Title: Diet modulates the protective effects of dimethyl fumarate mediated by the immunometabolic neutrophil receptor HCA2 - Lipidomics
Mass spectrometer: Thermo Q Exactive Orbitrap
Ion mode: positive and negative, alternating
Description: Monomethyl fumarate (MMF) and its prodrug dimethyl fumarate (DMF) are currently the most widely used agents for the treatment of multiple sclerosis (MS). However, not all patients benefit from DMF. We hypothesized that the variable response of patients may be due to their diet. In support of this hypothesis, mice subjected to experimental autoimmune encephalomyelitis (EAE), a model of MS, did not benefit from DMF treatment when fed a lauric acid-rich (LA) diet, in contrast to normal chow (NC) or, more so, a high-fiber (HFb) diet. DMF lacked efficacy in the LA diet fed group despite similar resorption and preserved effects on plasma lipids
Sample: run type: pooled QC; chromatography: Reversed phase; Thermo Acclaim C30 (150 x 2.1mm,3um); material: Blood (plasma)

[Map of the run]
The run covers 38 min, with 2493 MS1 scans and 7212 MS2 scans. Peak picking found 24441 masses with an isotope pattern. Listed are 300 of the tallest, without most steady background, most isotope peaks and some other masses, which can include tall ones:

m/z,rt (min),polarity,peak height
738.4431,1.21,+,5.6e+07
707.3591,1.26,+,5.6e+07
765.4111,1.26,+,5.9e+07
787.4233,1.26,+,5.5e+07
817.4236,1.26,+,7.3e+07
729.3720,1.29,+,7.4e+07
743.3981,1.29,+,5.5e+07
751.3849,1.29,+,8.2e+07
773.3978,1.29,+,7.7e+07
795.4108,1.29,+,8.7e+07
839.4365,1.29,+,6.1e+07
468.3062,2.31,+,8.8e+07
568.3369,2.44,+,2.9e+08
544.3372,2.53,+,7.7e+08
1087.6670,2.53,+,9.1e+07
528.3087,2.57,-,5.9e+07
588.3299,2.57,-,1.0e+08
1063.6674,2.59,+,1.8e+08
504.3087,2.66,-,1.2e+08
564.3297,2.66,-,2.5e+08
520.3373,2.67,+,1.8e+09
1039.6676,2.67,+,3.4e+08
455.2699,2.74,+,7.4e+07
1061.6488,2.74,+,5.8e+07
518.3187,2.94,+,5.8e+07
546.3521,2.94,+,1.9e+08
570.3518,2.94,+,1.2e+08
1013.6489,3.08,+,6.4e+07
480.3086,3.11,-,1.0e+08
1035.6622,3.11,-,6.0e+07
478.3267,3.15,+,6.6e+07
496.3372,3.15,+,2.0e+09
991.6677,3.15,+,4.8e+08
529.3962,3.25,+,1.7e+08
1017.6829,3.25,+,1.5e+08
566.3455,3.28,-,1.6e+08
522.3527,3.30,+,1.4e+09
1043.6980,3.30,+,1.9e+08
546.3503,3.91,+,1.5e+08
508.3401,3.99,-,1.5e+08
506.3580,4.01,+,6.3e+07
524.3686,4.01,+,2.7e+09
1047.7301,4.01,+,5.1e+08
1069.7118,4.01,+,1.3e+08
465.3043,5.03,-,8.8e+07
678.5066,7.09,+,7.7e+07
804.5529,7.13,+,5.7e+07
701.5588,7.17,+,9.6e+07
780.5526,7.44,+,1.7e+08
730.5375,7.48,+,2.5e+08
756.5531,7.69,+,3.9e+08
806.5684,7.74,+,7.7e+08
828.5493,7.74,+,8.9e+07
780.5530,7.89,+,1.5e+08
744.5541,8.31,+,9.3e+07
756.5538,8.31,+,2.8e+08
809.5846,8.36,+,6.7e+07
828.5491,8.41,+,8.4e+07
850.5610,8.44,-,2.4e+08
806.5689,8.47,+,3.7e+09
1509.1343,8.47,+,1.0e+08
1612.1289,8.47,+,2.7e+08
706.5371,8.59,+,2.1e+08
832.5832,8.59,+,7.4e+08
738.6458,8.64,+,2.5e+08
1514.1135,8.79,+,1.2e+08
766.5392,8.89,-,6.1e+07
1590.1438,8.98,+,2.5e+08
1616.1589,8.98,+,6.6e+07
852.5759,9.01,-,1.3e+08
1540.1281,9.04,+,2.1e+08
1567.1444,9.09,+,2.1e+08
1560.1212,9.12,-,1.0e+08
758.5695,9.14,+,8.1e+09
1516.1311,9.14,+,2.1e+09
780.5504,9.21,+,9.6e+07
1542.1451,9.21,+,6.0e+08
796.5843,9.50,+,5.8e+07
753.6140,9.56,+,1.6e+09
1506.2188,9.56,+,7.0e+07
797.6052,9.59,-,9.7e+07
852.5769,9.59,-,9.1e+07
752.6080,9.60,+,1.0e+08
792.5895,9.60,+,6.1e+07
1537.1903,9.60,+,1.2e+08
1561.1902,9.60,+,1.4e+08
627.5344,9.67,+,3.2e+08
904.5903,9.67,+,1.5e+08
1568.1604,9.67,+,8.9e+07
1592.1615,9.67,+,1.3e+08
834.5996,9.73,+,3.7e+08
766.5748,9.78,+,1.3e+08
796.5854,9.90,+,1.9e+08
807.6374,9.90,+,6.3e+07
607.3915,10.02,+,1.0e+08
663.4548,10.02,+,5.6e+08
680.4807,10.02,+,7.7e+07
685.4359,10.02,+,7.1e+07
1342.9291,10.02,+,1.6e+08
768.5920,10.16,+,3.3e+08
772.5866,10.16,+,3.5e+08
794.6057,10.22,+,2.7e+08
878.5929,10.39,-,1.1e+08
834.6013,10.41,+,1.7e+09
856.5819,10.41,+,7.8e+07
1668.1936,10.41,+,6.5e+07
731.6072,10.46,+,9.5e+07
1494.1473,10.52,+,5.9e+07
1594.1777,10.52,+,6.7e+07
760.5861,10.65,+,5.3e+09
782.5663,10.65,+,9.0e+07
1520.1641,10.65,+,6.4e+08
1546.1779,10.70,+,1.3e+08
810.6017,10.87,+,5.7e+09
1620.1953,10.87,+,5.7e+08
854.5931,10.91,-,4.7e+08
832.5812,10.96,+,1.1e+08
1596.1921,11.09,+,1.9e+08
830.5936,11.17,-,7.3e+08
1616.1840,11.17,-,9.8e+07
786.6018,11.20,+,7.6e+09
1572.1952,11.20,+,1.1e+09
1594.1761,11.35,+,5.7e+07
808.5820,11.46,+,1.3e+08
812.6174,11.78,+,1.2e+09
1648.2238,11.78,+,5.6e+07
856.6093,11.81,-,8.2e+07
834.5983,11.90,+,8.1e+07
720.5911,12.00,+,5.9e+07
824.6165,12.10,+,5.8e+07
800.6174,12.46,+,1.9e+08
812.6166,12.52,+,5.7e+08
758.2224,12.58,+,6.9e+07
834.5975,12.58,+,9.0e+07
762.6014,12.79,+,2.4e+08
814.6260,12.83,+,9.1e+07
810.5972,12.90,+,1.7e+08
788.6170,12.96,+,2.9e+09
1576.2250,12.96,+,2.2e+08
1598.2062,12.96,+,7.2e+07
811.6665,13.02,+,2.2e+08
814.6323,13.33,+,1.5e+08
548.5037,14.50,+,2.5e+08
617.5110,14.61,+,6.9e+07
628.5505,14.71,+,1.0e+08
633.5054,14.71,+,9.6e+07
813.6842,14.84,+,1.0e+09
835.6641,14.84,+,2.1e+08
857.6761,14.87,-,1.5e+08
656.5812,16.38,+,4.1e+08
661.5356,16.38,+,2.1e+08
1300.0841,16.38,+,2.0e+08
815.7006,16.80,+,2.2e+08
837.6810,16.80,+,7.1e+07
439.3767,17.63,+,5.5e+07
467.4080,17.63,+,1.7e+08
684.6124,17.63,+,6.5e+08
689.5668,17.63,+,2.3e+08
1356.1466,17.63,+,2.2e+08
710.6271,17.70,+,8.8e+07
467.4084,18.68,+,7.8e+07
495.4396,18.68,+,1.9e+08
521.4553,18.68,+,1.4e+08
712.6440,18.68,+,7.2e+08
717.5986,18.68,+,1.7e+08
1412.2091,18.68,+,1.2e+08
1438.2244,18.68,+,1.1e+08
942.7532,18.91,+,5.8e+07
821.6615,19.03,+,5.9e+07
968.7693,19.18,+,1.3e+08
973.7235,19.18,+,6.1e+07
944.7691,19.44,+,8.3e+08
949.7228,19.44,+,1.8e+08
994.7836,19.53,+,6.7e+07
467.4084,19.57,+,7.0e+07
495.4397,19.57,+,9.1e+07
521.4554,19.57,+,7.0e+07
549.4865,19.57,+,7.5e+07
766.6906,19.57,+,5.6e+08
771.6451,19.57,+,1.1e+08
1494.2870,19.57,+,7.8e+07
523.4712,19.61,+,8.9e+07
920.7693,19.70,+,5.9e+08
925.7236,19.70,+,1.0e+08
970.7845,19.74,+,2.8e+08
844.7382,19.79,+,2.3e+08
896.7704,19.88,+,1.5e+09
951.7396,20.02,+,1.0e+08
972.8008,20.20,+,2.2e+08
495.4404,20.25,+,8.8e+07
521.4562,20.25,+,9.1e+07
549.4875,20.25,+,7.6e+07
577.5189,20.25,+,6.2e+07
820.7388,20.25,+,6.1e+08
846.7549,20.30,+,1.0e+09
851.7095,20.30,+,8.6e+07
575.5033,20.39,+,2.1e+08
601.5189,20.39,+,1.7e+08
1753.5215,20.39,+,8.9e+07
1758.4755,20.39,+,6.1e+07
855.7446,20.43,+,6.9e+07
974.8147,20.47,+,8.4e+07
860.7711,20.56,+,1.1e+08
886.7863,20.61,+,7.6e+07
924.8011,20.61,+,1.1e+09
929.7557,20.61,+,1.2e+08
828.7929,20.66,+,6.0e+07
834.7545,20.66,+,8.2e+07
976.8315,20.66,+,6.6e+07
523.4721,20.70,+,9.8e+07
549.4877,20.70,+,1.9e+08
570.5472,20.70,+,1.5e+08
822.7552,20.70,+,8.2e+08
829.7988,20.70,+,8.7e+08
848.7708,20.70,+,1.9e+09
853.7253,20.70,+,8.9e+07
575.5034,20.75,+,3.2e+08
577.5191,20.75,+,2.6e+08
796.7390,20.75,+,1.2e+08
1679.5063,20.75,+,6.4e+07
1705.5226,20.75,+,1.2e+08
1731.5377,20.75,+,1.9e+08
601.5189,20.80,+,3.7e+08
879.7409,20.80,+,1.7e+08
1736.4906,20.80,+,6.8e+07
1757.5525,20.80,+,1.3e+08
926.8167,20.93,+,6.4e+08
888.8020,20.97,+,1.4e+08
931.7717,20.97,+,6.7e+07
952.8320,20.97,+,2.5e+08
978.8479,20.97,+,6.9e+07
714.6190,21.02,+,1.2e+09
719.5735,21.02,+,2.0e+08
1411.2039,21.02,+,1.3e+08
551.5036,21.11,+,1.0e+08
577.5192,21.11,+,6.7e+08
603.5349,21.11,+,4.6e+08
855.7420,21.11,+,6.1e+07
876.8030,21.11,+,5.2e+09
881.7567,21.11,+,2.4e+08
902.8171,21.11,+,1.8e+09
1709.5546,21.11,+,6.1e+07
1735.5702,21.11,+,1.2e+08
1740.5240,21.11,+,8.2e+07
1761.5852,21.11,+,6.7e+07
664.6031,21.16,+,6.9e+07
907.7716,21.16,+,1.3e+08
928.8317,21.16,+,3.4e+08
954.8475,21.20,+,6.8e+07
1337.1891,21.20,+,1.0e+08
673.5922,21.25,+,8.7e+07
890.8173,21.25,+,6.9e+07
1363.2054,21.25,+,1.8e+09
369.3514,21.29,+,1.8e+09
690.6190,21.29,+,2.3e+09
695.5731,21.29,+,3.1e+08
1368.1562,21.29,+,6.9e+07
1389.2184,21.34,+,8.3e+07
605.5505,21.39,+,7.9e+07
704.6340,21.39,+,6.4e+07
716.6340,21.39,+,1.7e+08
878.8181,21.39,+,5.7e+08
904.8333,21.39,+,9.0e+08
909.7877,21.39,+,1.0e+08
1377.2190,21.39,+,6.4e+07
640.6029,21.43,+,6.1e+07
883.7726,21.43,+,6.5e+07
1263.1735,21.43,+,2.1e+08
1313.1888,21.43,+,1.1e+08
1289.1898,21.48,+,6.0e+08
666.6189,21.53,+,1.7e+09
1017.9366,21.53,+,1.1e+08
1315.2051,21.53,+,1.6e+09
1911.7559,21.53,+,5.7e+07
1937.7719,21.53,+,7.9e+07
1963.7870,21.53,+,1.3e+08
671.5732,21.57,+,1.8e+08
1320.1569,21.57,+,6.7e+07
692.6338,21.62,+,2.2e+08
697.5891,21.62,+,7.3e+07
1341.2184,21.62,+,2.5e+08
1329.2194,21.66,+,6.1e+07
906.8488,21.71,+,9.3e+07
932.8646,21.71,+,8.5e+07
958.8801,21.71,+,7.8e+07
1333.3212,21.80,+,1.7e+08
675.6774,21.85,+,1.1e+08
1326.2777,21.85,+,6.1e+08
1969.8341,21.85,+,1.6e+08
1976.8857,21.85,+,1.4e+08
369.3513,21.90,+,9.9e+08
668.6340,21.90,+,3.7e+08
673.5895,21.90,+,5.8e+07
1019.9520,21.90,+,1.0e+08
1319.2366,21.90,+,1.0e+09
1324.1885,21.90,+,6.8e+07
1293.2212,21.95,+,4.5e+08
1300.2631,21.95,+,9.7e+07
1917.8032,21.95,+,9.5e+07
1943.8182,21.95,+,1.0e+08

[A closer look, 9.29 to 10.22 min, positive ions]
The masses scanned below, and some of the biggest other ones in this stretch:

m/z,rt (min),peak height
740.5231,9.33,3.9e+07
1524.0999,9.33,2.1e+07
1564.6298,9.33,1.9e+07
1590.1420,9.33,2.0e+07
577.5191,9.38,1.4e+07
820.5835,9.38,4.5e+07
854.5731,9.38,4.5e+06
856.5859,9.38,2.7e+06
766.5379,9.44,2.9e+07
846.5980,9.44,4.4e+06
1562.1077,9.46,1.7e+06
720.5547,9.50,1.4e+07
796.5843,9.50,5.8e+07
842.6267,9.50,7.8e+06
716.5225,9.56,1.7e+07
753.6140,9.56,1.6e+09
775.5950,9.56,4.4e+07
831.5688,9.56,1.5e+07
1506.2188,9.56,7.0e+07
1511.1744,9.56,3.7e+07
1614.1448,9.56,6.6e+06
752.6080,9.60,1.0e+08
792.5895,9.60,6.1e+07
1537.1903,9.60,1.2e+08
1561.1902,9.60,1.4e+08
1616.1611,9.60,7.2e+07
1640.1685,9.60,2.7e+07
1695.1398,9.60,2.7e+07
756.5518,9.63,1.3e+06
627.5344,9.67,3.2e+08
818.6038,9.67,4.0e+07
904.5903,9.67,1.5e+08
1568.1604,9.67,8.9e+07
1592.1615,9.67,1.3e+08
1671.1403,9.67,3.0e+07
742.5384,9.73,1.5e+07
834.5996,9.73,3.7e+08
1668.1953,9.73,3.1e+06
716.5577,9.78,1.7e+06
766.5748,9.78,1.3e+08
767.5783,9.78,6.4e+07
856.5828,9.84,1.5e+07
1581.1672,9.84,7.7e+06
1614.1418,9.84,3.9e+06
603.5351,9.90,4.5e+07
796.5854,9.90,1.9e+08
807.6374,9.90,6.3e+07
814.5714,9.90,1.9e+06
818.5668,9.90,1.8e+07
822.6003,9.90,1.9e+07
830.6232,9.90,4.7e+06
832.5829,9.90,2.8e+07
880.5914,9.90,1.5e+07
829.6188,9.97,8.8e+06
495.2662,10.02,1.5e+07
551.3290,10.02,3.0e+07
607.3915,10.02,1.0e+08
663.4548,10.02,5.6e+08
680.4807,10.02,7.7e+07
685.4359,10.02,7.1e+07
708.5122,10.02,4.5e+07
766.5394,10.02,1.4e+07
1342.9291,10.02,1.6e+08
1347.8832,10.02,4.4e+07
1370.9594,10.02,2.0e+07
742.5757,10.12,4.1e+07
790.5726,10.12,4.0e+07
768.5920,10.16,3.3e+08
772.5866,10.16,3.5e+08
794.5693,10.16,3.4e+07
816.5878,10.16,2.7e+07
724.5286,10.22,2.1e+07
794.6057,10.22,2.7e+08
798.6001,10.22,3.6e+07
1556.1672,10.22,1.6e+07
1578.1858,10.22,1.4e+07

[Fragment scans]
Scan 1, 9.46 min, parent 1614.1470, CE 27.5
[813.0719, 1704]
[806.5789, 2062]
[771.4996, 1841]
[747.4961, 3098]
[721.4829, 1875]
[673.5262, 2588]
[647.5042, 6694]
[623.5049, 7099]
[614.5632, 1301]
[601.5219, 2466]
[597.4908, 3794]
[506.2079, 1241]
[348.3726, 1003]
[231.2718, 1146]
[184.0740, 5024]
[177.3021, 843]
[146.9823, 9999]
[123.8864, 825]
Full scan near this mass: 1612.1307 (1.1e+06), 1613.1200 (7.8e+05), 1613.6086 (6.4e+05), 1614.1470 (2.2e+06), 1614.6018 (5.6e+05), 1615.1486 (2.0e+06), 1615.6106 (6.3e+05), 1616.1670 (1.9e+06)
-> Best ion formula, uncertain: C90H164N2NaO16P2+. This ion alone may not settle the call. Much of the strong signal is not assigned to this ion.

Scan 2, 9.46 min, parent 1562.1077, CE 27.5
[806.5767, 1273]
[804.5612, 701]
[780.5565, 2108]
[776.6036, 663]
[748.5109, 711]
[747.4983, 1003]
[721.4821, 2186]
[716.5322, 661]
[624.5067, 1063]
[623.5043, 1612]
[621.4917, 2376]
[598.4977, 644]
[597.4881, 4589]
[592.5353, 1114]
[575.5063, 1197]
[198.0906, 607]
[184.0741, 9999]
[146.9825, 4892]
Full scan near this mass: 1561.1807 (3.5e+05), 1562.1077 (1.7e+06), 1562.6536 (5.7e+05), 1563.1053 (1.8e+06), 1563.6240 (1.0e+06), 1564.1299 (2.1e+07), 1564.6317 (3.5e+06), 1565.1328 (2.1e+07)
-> Best ion formula, uncertain: C86H160N2NaO16P2+. This ion alone may not settle the call. Much of the strong signal is not assigned to this ion.

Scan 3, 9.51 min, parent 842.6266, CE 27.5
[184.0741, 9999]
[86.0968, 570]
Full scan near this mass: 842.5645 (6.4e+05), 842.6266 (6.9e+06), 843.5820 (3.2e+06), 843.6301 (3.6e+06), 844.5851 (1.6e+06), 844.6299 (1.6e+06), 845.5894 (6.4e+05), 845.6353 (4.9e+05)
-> Best ion formula, uncertain: C47H89NO9P+.

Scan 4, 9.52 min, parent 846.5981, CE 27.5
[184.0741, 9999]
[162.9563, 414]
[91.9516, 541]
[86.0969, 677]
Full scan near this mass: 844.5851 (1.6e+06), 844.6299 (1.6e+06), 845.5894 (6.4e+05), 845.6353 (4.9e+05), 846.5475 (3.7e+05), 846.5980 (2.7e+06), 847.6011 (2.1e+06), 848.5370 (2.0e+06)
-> Best ion formula, uncertain: C49H85NO8P+. This scan alone may not settle the call. (p = 0.80)

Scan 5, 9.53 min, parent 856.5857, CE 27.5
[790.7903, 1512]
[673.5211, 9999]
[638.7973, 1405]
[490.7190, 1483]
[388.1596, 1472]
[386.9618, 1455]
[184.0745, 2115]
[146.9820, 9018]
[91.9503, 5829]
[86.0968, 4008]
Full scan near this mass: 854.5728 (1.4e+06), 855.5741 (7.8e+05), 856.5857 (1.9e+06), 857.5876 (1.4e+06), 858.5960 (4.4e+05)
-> C48H84NNaO8P+; most likely C48H84NO8P as [M+Na]+. No structure assigned. This scan alone may not settle the call. (p = 0.85)

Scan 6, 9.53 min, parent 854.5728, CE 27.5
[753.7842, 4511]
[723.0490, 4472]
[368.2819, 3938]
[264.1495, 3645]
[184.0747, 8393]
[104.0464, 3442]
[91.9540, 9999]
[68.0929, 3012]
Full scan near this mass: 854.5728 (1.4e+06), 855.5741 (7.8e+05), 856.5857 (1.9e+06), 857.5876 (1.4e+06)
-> Best ion formula, uncertain: C48H82NNaO8P+. This scan alone may not settle the call. Much of the strong signal is not assigned to this ion.

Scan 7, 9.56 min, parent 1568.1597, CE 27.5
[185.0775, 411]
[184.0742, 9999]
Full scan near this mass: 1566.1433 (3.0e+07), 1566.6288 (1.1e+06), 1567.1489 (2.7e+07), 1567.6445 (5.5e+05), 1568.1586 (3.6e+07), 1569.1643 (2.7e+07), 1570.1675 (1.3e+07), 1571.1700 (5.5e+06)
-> Likely the lipid PC O-36:4;O (C44H82NO8P, [2M+H]+). This ion alone may not settle the call. (p = 0.75)

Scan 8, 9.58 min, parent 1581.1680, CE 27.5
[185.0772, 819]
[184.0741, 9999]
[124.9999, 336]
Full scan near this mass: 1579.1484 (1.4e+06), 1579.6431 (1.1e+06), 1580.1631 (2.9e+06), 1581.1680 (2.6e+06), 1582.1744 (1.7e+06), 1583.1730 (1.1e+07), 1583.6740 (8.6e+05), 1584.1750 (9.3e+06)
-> Tentatively the lipid PC 36:4 (C44H80NO8P, [2M+NH4]+). This ion alone may not settle the call. (p = 0.68)

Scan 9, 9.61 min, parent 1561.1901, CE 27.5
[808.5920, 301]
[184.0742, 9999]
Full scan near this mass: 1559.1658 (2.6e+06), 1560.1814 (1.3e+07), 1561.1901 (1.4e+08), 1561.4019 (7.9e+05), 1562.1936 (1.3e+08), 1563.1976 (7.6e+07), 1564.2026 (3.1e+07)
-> Best ion formula, uncertain: C86H168N3O16P2+.

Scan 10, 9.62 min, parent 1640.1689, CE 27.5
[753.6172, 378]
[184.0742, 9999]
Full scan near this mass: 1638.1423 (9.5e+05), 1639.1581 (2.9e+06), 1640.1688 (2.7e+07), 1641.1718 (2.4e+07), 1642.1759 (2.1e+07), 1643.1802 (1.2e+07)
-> Best ion formula, uncertain: C94H165N2O16P2+.

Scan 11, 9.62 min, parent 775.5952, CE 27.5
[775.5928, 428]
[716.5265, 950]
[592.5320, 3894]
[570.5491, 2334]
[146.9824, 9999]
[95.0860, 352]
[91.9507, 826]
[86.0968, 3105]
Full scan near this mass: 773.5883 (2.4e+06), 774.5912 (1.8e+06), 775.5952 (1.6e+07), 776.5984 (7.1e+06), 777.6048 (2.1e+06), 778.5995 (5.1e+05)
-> The ion is C42H84N2O8P+. This ion alone may not settle the call. Much of the strong signal is not assigned to this ion.

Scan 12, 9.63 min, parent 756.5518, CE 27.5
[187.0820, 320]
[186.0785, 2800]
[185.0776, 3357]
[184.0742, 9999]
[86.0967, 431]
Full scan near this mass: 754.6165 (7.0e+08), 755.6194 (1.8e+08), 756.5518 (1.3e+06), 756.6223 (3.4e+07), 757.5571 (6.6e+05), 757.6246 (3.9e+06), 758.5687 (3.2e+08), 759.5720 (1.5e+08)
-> C42H79NO8P+; most likely C42H78NO8P as [M+H]+. No structure assigned. This scan alone may not settle the call. (p = 0.90) The spectrum may be mixed.

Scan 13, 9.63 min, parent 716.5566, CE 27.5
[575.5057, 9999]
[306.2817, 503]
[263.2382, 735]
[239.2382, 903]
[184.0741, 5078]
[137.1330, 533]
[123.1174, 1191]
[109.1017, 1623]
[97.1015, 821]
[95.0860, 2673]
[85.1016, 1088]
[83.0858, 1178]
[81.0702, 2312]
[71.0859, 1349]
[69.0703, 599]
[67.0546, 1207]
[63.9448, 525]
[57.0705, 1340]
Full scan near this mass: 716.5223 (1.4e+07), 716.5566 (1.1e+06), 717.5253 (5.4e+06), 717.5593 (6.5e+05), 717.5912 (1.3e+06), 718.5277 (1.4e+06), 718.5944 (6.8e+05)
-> C40H79NO7P+; most likely C40H78NO7P as [M+H]+. No structure assigned. This scan alone may not settle the call. (p = 0.88) The spectrum may be mixed.

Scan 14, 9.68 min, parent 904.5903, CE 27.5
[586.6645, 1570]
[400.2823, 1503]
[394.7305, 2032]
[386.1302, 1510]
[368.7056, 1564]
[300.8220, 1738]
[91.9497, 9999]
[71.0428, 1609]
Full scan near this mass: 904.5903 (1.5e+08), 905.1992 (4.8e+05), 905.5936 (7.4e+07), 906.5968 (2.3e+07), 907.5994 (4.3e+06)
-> Best ion formula, uncertain: C47H87NO13P+. Much of the strong signal is not assigned to this ion.

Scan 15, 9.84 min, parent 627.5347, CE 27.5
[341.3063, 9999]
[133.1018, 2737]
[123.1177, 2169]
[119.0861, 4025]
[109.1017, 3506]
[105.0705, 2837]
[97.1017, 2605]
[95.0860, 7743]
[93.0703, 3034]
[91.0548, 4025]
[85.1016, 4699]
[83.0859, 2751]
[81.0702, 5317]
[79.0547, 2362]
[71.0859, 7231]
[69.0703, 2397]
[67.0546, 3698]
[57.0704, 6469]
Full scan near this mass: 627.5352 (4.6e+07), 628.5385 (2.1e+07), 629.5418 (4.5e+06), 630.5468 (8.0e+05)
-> Best ion formula, uncertain: C41H71O4+. (p = 0.51)

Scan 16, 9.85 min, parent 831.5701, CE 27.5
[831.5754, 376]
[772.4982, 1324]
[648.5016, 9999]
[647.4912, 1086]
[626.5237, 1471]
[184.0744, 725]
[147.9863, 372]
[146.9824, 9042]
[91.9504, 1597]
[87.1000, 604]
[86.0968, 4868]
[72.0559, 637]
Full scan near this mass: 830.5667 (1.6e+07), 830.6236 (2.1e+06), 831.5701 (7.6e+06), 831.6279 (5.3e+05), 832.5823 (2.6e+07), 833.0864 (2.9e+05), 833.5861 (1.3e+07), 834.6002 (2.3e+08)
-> Neutral losses: C3H9N to 772.4982. Tentatively the lipid PC 38:5 (C46H82NO8P, [M+Na]+). The selected precursor is its M+1 isotope peak. (p = 0.62)

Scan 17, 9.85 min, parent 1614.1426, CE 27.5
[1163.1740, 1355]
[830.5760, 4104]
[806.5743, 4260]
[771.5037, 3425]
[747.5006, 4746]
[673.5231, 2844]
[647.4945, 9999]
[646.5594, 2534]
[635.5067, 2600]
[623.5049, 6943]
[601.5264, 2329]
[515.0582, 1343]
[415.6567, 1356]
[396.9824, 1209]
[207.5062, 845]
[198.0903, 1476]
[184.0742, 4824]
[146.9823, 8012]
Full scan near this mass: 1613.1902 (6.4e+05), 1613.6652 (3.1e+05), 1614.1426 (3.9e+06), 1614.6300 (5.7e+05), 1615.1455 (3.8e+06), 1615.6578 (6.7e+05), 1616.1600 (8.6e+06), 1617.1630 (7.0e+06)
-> Best ion formula, uncertain: C90H164N2NaO16P2+. This ion alone may not settle the call. Much of the strong signal is not assigned to this ion.

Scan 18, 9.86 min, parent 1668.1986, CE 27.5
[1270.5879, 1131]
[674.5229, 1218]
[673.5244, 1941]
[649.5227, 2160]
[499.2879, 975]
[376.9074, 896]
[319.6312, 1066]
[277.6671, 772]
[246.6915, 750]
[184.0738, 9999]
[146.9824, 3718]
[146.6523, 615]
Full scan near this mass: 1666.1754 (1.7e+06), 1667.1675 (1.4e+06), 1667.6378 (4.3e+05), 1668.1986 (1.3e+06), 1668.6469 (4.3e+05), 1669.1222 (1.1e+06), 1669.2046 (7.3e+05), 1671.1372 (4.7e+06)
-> Best ion formula, uncertain: C96H169N2O16P2+. This ion alone may not settle the call. Much of the strong signal is not assigned to this ion.

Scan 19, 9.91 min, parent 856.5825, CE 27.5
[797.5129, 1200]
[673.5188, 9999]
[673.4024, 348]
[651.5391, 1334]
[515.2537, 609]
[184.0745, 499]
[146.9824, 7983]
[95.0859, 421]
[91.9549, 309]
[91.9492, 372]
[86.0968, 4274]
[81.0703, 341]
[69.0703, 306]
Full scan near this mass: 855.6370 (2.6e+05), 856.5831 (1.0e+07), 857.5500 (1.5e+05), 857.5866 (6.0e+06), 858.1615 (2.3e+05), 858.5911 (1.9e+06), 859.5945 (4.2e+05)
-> Neutral losses: C3H9N to 797.5129. C48H84NNaO8P+; most likely C48H84NO8P as [M+Na]+. No structure assigned. (p = 0.88)

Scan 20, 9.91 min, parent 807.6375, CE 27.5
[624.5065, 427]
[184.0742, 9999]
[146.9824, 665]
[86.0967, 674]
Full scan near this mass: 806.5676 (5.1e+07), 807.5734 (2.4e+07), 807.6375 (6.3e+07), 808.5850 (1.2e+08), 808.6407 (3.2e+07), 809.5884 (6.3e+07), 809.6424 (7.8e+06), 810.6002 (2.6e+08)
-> Tentatively the lipid SM 42:5;O2 (C47H87N2O6P, [M+H]+). (p = 0.68)

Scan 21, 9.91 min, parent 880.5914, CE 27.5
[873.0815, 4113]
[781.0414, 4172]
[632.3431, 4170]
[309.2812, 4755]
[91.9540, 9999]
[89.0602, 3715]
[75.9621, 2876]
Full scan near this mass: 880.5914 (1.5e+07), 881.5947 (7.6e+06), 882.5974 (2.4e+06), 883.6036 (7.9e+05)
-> Best ion formula, uncertain: C45H87NO13P+. This scan alone may not settle the call. Much of the strong signal is not assigned to this ion.

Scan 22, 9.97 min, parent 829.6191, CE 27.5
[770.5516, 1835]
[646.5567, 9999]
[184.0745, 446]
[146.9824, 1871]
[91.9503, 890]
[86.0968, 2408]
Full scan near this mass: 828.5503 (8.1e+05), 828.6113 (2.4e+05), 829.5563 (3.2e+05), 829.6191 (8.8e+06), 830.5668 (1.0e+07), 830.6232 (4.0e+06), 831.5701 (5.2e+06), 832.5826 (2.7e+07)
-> Elutes with scan 20, and the two masses fit one molecule, C47H87N2O6P, as [M+H]+ there and [M+Na]+ here. [M+Na]+ of SM 42:5;O2, C47H87N2O6P. (p = 0.97)

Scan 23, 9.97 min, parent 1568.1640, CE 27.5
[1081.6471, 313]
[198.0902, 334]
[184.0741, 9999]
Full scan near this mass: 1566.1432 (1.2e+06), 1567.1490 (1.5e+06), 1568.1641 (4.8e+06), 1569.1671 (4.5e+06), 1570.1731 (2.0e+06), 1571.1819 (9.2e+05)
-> Likely the lipid PC O-36:4;O (C44H82NO8P, [2M+H]+). This ion alone may not settle the call. (p = 0.73)

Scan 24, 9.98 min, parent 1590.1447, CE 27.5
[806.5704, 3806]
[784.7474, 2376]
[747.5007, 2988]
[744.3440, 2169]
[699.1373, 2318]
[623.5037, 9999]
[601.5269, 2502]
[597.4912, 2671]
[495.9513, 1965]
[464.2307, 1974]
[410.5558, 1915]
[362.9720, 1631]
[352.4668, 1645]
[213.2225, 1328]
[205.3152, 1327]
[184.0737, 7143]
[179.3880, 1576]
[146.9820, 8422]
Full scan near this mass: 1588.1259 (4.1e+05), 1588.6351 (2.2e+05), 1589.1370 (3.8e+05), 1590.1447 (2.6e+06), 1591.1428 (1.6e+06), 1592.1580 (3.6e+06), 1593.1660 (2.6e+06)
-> Best ion formula, uncertain: C88H164N2NaO16P2+. This ion alone may not settle the call. Much of the strong signal is not assigned to this ion.

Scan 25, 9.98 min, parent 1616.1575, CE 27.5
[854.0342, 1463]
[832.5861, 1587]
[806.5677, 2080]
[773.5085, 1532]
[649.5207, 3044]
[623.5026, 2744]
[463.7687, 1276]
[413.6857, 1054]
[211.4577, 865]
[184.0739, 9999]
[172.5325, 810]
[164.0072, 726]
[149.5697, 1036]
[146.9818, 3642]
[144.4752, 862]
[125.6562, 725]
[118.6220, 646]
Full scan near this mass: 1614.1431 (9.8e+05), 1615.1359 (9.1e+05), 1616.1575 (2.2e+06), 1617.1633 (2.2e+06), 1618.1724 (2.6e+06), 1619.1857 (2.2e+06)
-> Best ion formula, uncertain: C92H165N2O16P2+. This ion alone may not settle the call. Much of the strong signal is not assigned to this ion.

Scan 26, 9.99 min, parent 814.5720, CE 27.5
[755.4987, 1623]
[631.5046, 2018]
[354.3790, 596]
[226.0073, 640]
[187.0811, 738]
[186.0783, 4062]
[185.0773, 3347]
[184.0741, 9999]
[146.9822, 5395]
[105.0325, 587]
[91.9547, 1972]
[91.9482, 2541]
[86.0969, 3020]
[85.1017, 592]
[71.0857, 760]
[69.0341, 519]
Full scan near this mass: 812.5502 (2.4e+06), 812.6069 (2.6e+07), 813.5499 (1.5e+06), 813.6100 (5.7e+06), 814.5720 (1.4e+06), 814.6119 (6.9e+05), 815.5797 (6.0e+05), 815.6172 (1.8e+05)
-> Neutral losses: C3H9N to 755.4987. Best ion formula, uncertain: C46H82NNaO7P+. This scan alone may not settle the call. (p = 0.72)

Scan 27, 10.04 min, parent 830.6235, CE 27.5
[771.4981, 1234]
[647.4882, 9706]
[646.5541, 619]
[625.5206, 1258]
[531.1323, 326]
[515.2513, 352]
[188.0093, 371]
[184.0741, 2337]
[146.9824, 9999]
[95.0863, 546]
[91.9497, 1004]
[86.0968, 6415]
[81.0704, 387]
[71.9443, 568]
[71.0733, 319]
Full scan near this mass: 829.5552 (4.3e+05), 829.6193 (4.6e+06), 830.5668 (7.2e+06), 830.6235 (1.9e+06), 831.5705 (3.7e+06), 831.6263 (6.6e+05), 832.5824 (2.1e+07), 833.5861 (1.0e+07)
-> Likely the lipid SM 42:5;O2 (C47H87N2O6P, [M+Na]+). The selected precursor is its M+1 isotope peak. (p = 0.88) The spectrum may be mixed.

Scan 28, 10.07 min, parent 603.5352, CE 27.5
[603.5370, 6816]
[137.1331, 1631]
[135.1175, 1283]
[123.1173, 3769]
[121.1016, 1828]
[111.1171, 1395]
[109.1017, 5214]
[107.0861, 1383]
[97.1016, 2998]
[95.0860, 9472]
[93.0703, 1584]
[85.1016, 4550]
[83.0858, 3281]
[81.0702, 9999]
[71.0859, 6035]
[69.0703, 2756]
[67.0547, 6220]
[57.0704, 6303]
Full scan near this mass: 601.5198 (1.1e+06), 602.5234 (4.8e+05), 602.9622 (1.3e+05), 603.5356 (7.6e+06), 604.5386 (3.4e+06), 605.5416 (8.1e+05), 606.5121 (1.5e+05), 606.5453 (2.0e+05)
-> C39H71O4+; most likely C39H72O5 as [M+H-H2O]+. No structure assigned. (p = 0.89)

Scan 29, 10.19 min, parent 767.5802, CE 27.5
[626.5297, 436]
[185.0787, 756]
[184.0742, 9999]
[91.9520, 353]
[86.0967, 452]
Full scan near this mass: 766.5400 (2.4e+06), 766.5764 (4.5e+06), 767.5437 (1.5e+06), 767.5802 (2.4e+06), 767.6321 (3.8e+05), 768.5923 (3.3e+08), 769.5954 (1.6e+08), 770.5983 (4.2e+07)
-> The ion is C44H81NO7P+. (p = 0.96) Likely class: Glycerophospholipids. The selected precursor is its M+1 isotope peak.

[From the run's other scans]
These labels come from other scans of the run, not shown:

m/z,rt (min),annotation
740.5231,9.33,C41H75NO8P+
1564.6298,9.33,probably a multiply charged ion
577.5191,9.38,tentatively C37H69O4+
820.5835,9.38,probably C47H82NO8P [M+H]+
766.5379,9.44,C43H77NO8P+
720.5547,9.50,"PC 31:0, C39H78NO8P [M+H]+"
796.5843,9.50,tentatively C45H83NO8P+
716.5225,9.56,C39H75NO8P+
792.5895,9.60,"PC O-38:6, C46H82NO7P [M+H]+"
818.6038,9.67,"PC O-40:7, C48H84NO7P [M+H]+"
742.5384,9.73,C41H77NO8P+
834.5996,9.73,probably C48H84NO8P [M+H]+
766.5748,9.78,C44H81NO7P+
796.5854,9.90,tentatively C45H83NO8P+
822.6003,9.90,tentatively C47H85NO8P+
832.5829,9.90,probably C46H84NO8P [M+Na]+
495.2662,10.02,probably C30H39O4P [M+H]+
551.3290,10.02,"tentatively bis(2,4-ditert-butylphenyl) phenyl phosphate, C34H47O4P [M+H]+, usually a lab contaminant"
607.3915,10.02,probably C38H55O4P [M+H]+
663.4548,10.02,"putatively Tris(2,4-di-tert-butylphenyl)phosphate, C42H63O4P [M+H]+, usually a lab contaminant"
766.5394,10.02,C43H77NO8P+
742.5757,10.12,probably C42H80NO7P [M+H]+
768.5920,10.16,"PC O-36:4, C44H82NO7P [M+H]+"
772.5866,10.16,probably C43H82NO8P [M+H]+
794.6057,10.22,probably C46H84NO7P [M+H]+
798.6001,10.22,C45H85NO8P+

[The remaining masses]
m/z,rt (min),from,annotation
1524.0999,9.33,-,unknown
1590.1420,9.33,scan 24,tentatively C88H164N2NaO16P2+ (the spectrum may be mixed)
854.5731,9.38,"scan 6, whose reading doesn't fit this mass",unknown
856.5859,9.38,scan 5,probably C48H84NO8P [M+Na]+
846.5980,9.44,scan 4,tentatively C49H85NO8P+
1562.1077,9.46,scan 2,tentatively C86H160N2NaO16P2+ (the spectrum may be mixed)
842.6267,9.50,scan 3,tentatively C47H89NO9P+
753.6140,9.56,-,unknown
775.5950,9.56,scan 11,probably C42H84N2O8P+ (the spectrum may be mixed)
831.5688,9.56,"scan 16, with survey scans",probably an isotope peak of 830.5659
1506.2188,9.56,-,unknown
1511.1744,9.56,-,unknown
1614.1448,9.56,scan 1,tentatively C90H164N2NaO16P2+ (the spectrum may be mixed)
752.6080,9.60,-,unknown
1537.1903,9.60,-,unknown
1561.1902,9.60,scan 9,tentatively C86H168N3O16P2+
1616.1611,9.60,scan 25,tentatively C92H165N2O16P2+ (the spectrum may be mixed)
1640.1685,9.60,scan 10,tentatively C94H165N2O16P2+
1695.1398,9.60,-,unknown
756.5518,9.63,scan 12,probably C42H78NO8P [M+H]+ (the spectrum may be mixed)
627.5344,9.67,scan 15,tentatively C41H71O4+
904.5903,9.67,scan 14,tentatively C47H87NO13P+ (the spectrum may be mixed)
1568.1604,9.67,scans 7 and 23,"likely PC O-36:4;O, C44H82NO8P [2M+H]+"
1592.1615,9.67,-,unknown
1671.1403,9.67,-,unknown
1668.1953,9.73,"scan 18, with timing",probably [2M+H]+ of the molecule that gives 834.5996 (C48H84NO8P)
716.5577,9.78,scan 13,probably C40H78NO7P [M+H]+ (the spectrum may be mixed)
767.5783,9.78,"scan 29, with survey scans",probably an isotope peak of 766.5748
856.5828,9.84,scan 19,probably C48H84NO8P [M+Na]+
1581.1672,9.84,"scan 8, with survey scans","probably an isotope peak of 1580.1638, and not the ion that its scan alone suggests"
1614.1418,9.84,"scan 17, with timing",probably [2M+Na]+ of the molecule that gives 796.5854 (tentatively C45H82NO8P)
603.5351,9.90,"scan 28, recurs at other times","probably C39H72O5 [M+H-H2O]+ (perhaps background, or a peak's tail)"
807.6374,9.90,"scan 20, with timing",probably [M+H]+ of the molecule that gives 829.6188 (SM 42:5;O2)
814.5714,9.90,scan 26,tentatively C46H82NNaO7P+
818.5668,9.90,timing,probably [M+Na]+ of the molecule that gives 796.5854 (tentatively C45H82NO8P)
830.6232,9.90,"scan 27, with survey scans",probably an isotope peak of 829.6188
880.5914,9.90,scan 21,tentatively C45H87NO13P+ (the spectrum may be mixed)
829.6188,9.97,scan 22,"SM 42:5;O2, C47H87N2O6P [M+Na]+"
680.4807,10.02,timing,"probably [M+NH4]+ of the molecule that gives 663.4548 (putatively Tris(2,4-di-tert-butylphenyl)phosphate), usually a lab contaminant"
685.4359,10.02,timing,"probably [M+Na]+ of the molecule that gives 663.4548 (putatively Tris(2,4-di-tert-butylphenyl)phosphate), usually a lab contaminant"
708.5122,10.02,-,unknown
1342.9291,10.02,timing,"probably [2M+NH4]+ of the molecule that gives 663.4548 (putatively Tris(2,4-di-tert-butylphenyl)phosphate), usually a lab contaminant"
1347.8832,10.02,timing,"probably [2M+Na]+ of the molecule that gives 663.4548 (putatively Tris(2,4-di-tert-butylphenyl)phosphate), usually a lab contaminant"
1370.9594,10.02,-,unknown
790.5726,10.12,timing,probably [M+Na]+ of the molecule that gives 768.5920 (PC O-36:4)
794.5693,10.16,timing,probably [M+Na]+ of the molecule that gives 772.5866 (C43H82NO8P)
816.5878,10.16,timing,probably [M+Na]+ of the molecule that gives 794.6057 (C46H84NO7P)
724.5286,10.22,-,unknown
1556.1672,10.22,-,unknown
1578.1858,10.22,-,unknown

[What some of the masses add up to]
- At 9.73 min, 2 masses probably come from one molecule, C48H84NO8P: 834.5996 [M+H]+ and 1668.1953 [2M+H]+.
- At 9.90 min, 3 masses probably come from one molecule, C45H82NO8P: 796.5854 [M+H]+, 818.5668 [M+Na]+ and 1614.1418 [2M+Na]+.
- At 9.97 min, 2 masses probably come from one molecule, SM 42:5;O2 (C47H87N2O6P): 829.6188 [M+Na]+ and 807.6374 [M+H]+.
- At 10.02 min, 5 masses probably come from one molecule, putatively Tris(2,4-di-tert-butylphenyl)phosphate (C42H63O4P), usually a lab contaminant: 663.4548 [M+H]+, 685.4359 [M+Na]+, 680.4807 [M+NH4]+, 1347.8832 [2M+Na]+ and 1342.9291 [2M+NH4]+.
- At 10.16 min, 2 masses probably come from one molecule, PC O-36:4 (C44H82NO7P): 768.5920 [M+H]+ and 790.5726 [M+Na]+.
- At 10.16 min, 2 masses probably come from one molecule, C43H82NO8P: 772.5866 [M+H]+ and 794.5693 [M+Na]+.
- At 10.22 min, 2 masses probably come from one molecule, C46H84NO7P: 794.6057 [M+H]+ and 816.5878 [M+Na]+.